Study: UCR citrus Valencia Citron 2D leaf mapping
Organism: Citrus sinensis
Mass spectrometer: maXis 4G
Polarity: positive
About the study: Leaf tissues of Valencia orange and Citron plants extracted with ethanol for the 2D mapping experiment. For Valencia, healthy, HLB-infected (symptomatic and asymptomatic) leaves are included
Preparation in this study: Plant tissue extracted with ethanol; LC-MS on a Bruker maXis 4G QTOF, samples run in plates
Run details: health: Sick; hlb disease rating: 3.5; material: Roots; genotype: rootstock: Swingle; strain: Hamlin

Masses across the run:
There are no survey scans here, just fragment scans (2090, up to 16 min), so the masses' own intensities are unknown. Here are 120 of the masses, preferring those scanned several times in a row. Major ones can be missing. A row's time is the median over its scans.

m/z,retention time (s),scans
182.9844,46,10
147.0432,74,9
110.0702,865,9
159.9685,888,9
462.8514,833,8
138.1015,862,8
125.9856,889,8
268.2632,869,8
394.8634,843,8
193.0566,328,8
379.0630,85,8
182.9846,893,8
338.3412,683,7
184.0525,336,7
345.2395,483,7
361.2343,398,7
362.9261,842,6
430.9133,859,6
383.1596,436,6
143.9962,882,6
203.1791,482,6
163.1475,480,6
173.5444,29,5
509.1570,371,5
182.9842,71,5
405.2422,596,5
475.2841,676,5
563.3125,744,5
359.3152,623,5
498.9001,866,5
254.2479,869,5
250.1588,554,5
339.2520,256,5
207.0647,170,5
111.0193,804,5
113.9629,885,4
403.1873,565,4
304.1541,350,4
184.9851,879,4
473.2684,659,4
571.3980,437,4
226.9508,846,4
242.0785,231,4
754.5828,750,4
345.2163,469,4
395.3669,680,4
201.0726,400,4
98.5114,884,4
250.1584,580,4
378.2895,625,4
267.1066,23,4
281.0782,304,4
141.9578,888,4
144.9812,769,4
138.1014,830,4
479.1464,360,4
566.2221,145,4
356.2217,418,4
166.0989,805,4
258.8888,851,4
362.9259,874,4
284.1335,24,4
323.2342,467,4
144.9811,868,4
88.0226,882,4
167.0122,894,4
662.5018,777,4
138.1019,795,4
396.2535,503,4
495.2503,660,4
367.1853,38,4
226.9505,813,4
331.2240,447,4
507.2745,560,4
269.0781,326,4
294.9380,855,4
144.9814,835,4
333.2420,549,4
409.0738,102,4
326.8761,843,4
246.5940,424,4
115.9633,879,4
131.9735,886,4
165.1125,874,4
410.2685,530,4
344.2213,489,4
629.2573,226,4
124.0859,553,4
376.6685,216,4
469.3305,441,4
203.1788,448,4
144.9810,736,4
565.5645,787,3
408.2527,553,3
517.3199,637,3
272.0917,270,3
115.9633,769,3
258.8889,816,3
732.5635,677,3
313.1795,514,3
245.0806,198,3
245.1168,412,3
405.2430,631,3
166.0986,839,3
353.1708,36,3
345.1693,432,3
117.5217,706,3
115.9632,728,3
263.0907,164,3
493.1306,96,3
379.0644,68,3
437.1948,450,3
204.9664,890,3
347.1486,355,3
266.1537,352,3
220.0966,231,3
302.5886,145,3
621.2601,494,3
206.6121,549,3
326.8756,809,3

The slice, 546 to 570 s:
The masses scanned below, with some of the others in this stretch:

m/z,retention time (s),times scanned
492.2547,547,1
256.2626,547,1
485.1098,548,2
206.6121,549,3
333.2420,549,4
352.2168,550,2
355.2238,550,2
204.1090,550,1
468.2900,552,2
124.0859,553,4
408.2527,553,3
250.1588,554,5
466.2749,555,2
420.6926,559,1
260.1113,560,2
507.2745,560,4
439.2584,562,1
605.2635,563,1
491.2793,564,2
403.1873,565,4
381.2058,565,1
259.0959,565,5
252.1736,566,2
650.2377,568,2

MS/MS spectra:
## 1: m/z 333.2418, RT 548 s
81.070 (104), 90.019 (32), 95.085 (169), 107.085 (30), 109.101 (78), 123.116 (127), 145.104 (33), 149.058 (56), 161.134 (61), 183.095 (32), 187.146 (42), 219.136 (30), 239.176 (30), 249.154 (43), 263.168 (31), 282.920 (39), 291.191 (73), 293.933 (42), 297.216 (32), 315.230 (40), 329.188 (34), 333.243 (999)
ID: Composition C21H33O3+; not identified further.

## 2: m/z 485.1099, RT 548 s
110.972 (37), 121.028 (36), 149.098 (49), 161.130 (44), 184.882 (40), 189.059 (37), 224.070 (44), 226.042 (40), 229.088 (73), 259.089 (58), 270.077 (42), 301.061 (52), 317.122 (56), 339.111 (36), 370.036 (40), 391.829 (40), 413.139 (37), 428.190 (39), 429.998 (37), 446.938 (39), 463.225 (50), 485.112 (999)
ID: Tentative composition C23H21F3N2NaO3S+. Another ion of the same compound would help confirm this. Estimated probability 0.67.
Fragment ions:
  485.112 C23H21F3N2NaO3S+ (precursor)
  413.139 C21H21F3N2NaO2+ (C2OS lost)
  370.036 C19H10F2NO3S+
  189.059 C6H9F3N2Na+
  110.972 C2HF2OS+

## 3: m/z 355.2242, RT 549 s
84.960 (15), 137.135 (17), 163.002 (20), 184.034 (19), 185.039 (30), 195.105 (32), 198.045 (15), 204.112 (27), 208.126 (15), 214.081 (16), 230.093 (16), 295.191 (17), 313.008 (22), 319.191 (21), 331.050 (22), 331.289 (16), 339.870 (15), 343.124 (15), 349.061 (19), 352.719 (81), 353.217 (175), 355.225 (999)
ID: Tentative composition C21H32NaO3+. Another ion of the same compound would help confirm this.

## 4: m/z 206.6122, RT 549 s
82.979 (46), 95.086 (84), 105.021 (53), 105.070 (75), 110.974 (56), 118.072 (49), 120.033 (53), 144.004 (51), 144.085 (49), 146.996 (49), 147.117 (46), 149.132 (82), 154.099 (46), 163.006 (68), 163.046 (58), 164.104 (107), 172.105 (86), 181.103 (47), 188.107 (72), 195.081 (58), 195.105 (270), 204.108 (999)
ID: Unknown.

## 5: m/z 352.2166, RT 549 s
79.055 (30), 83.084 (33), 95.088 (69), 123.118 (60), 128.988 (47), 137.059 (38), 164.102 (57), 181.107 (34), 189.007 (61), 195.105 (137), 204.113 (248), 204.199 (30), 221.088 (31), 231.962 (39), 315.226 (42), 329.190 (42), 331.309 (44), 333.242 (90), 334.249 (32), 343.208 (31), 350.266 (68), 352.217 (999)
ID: Fragments with one fitting formula: 123.118 C9H15+, 79.055 C6H7+.

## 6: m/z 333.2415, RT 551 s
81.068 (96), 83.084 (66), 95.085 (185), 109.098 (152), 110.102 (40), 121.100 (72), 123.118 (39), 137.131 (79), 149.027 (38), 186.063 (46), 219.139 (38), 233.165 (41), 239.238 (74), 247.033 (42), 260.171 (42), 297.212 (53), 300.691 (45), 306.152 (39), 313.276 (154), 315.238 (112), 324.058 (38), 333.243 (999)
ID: Tentative composition C21H33O3+.

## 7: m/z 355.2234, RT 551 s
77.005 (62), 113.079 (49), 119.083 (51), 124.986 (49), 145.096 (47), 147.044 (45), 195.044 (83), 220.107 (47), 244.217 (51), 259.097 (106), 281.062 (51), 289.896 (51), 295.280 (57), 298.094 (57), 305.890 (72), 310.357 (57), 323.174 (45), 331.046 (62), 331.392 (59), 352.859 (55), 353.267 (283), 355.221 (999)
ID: Composition C21H32NaO3+; not identified further. Another ion of the same compound would help confirm this.

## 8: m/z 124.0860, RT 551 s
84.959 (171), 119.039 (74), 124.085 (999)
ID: Composition C6H10N3+; not identified further. A better scan would help confirm this.

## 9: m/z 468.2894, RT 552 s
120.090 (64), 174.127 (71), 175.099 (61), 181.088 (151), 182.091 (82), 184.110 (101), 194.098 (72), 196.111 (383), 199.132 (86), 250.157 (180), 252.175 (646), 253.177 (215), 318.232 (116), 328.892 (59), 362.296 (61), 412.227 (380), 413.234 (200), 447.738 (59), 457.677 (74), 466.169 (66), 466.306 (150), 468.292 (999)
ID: Ranked ion formulas (unconfirmed): C24H42N3O4S+, score 0.09. Losses from the precursor: C4H8 to 412.227. Fragments with one fitting formula: 174.127 C12H16N+.

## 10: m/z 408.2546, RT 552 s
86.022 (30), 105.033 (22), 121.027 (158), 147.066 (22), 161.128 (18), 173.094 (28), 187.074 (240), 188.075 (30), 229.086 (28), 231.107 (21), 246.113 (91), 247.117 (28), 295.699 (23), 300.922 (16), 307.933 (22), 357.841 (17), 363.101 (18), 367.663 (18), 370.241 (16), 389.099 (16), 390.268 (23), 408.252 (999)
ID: Tentative composition C26H34NO3+. A better scan would help confirm this. Estimated probability 0.77.
Fragment ions:
  408.252 C26H34NO3+ (precursor)
  246.113 C14H16NO3+ (C12H18 lost)
  229.086 C14H13O3+ (C12H21N lost)
  187.074 C12H11O2+
  173.094 C12H13O+
  121.027 C7H5O2+
  105.033 C7H5O+
  86.022 C3H4NO2+

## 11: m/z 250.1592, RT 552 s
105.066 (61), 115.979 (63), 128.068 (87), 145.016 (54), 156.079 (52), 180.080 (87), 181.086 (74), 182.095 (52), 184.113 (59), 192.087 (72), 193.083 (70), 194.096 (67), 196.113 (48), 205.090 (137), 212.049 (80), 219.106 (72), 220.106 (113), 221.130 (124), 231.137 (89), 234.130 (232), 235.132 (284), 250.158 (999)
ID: Tentative composition C18H20N+.

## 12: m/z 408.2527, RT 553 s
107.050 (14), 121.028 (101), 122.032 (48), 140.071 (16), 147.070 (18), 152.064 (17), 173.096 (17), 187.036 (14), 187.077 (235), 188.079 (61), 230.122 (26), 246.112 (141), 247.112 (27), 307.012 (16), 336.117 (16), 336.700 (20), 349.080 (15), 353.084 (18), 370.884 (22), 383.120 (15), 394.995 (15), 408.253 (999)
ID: Tentative composition C26H34NO3+. A better scan would help confirm this.

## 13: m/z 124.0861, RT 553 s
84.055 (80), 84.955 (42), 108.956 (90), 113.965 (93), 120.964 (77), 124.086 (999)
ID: Tentative composition C6H10N3+. A better scan would help confirm this.

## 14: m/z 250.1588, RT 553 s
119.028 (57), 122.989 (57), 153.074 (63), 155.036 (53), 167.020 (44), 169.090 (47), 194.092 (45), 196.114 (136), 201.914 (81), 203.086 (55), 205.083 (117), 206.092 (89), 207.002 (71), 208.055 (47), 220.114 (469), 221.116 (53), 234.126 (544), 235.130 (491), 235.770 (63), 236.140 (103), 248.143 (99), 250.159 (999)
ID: Tentative composition C18H20N+. A better scan would help confirm this.

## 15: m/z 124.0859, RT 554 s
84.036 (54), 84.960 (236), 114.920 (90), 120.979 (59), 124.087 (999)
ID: Tentative composition C6H10N3+. A better scan would help confirm this.

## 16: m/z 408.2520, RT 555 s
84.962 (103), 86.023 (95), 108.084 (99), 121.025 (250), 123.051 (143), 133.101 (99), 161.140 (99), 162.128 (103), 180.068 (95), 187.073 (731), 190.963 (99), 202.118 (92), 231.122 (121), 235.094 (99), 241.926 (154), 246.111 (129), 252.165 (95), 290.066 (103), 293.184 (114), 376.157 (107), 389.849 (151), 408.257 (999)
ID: Fragments with one fitting formula: 161.140 C6H17N4O+, 133.101 C10H13+, 86.023 C3H4NO2+.

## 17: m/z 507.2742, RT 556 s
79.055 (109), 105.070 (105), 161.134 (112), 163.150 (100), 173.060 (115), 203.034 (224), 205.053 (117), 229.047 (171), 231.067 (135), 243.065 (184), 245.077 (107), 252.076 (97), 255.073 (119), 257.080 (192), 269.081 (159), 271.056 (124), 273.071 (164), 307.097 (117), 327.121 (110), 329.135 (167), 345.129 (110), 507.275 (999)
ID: Tentative composition C31H39O6+. A better scan would help confirm this. Estimated probability 0.80.
Fragment ions:
  507.275 C31H39O6+ (precursor)
  345.129 C19H21O6+ (C12H18 lost)
  329.135 C19H21O5+ (C12H18O lost)
  327.121 C19H19O5+ (C12H20O lost)
  307.097 C19H15O4+
  271.056 C15H11O5+
  269.081 C16H13O4+
  257.080 C15H13O4+
  243.065 C14H11O4+
  229.047 C13H9O4+
  203.034 C11H7O4+
  173.060 C11H9O2+
  105.070 C8H9+
  79.055 C6H7+

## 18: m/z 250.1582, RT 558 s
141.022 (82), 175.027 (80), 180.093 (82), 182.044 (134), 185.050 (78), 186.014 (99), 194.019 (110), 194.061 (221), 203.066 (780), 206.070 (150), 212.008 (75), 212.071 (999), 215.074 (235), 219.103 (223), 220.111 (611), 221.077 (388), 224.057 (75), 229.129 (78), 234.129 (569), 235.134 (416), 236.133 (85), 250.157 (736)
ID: Tentative composition C18H20N+. Much of the strong signal is not assigned to this ion.

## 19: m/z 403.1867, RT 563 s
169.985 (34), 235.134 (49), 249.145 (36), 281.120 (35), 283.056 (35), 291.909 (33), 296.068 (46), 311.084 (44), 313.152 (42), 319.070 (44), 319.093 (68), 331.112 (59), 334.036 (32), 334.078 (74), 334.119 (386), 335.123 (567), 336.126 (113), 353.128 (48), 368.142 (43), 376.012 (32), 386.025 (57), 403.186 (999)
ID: Tentative composition C24H28NaO4+. A better scan would help confirm this. Estimated probability 0.79.
Fragment ions:
  403.186 C24H28NaO4+ (precursor)
  335.123 C19H20NaO4+ (C5H8 lost)
  319.093 C18H16NaO4+ (C6H12 lost)
  235.134 C14H19O3+ (C10H9NaO lost)

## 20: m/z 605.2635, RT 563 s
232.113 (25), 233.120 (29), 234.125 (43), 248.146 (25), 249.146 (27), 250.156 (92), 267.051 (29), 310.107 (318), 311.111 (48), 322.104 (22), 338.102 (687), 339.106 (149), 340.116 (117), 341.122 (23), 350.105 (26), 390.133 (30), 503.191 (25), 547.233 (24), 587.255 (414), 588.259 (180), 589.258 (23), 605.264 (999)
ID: Ranked ion formulas (unconfirmed): C29H41N4O8S+, score 0.12.

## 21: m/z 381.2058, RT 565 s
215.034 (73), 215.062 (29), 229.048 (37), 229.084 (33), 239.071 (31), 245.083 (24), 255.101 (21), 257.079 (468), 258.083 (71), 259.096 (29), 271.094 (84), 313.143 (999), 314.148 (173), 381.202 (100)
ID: C24H29O4+; most likely C24H28O4 as [M+H]+. No structure assigned. Estimated probability 0.86. Likely class: Coumarins and derivatives.
Candidates for C24H28O4 [M+H]+, with the chance of each:
  Ponfolin, C=CC(C)(C)Oc1c2c(c(C(C)(C)C=C)c3oc(=O)ccc13)OC(C)(C)C=C2: 48%
  Clausarin, C=CC(C)(C)c1cc2c(O)c3c(c(C(C)(C)C=C)c2oc1=O)OC(C)(C)C=C3: 6%
  other: 46%
Fragment ions:
  381.202 C24H29O4+ (precursor)
  313.143 C19H21O4+ (C5H8 lost)
  271.094 C16H15O4+ (C8H14 lost)
  257.079 C15H13O4+ (C9H16 lost)
  215.034 C12H7O4+ (C12H22 lost)

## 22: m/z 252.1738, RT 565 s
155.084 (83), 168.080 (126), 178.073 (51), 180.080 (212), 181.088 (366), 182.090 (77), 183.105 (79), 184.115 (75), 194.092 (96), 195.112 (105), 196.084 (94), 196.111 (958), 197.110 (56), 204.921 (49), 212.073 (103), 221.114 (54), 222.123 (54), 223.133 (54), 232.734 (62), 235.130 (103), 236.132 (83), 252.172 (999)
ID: C18H22N+; most likely C18H21N as [M+H]+. No structure assigned. Estimated probability 0.85.
Fragment ions:
  252.172 C18H22N+ (precursor)
  196.111 C14H14N+ (C4H8 lost)
  180.080 C13H10N+ (C5H12 lost)
  168.080 C12H10N+ (C6H12 lost)
  155.084 C12H11+ (C6H11N lost)

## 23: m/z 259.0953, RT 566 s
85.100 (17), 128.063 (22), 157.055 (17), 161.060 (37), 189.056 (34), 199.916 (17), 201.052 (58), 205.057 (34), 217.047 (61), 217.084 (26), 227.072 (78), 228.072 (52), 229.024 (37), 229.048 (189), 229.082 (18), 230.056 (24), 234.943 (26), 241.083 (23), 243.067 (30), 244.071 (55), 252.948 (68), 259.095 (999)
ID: Tentative composition C15H15O4+. Estimated probability 0.81.
Candidates for C15H14O4 [M+H]+, with the chance of each:
  4-methoxy-8,8-dimethylpyrano[2,3-f]chromen-2-one, COc1cc(=O)oc2c3c(ccc12)OC(C)(C)C=C3: 8%
  Xanthoxyletin, COc1c2c(cc3oc(=O)ccc13)OC(C)(C)C=C2: 7%
  Alloxanthoxyletin, COc1cc2oc(=O)ccc2c2c1C=CC(C)(C)O2: 5%
  other: 80%
Fragment ions:
  259.095 C15H15O4+ (precursor)
  241.083 C15H13O3+ (H2O lost)
  229.048 C13H9O4+ (C2H6 lost)
  217.084 C13H13O3+ (C2H2O lost)
  217.047 C12H9O4+ (C3H6 lost)
  189.056 C11H9O3+ (C4H6O lost)
  161.060 C10H9O2+ (C5H6O2 lost)

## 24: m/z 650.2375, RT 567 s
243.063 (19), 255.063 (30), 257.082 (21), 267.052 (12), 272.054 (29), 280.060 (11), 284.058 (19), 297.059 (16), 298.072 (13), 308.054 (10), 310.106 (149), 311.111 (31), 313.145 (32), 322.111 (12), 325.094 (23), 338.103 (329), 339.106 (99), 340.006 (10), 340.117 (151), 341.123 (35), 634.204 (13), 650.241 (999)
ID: C38H36NO9+; most likely C38H35NO9 as [M+H]+. No structure assigned. Estimated probability 0.74.
Fragment ions:
  650.241 C38H36NO9+ (precursor)
  340.117 C19H18NO5+
  338.103 C19H16NO5+
  310.106 C18H16NO4+
  297.059 C13H13O8+
  272.054 C14H10NO5+
  255.063 C15H11O4+
  243.063 C14H11O4+

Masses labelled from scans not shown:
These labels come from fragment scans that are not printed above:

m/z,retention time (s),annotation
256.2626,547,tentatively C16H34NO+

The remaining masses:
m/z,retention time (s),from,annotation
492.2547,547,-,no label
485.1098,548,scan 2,tentatively C23H21F3N2NaO3S+
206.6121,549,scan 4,no label
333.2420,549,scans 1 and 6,probably C21H33O3+
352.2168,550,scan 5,no label
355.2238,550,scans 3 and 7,tentatively C21H32NaO3+
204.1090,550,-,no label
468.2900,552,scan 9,no label
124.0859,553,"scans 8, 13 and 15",probably C6H10N3+
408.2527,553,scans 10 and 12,tentatively C26H34NO3+
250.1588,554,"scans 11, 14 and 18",tentatively C18H20N+
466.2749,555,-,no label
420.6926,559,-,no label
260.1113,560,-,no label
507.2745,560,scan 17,tentatively C31H39O6+
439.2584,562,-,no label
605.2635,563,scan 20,no label
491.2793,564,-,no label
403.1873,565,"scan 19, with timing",probably [M+Na]+ of the molecule that gives 381.2058 (C24H28O4)
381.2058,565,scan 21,probably C24H28O4 [M+H]+
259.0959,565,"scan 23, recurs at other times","tentatively C15H15O4+ (perhaps background, or a peak's tail)"
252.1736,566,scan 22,probably C18H21N [M+H]+
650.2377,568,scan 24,probably C38H35NO9 [M+H]+

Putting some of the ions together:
- At 565 s, 2 masses probably come from one molecule, C24H28O4: 381.2058 [M+H]+ and 403.1873 [M+Na]+.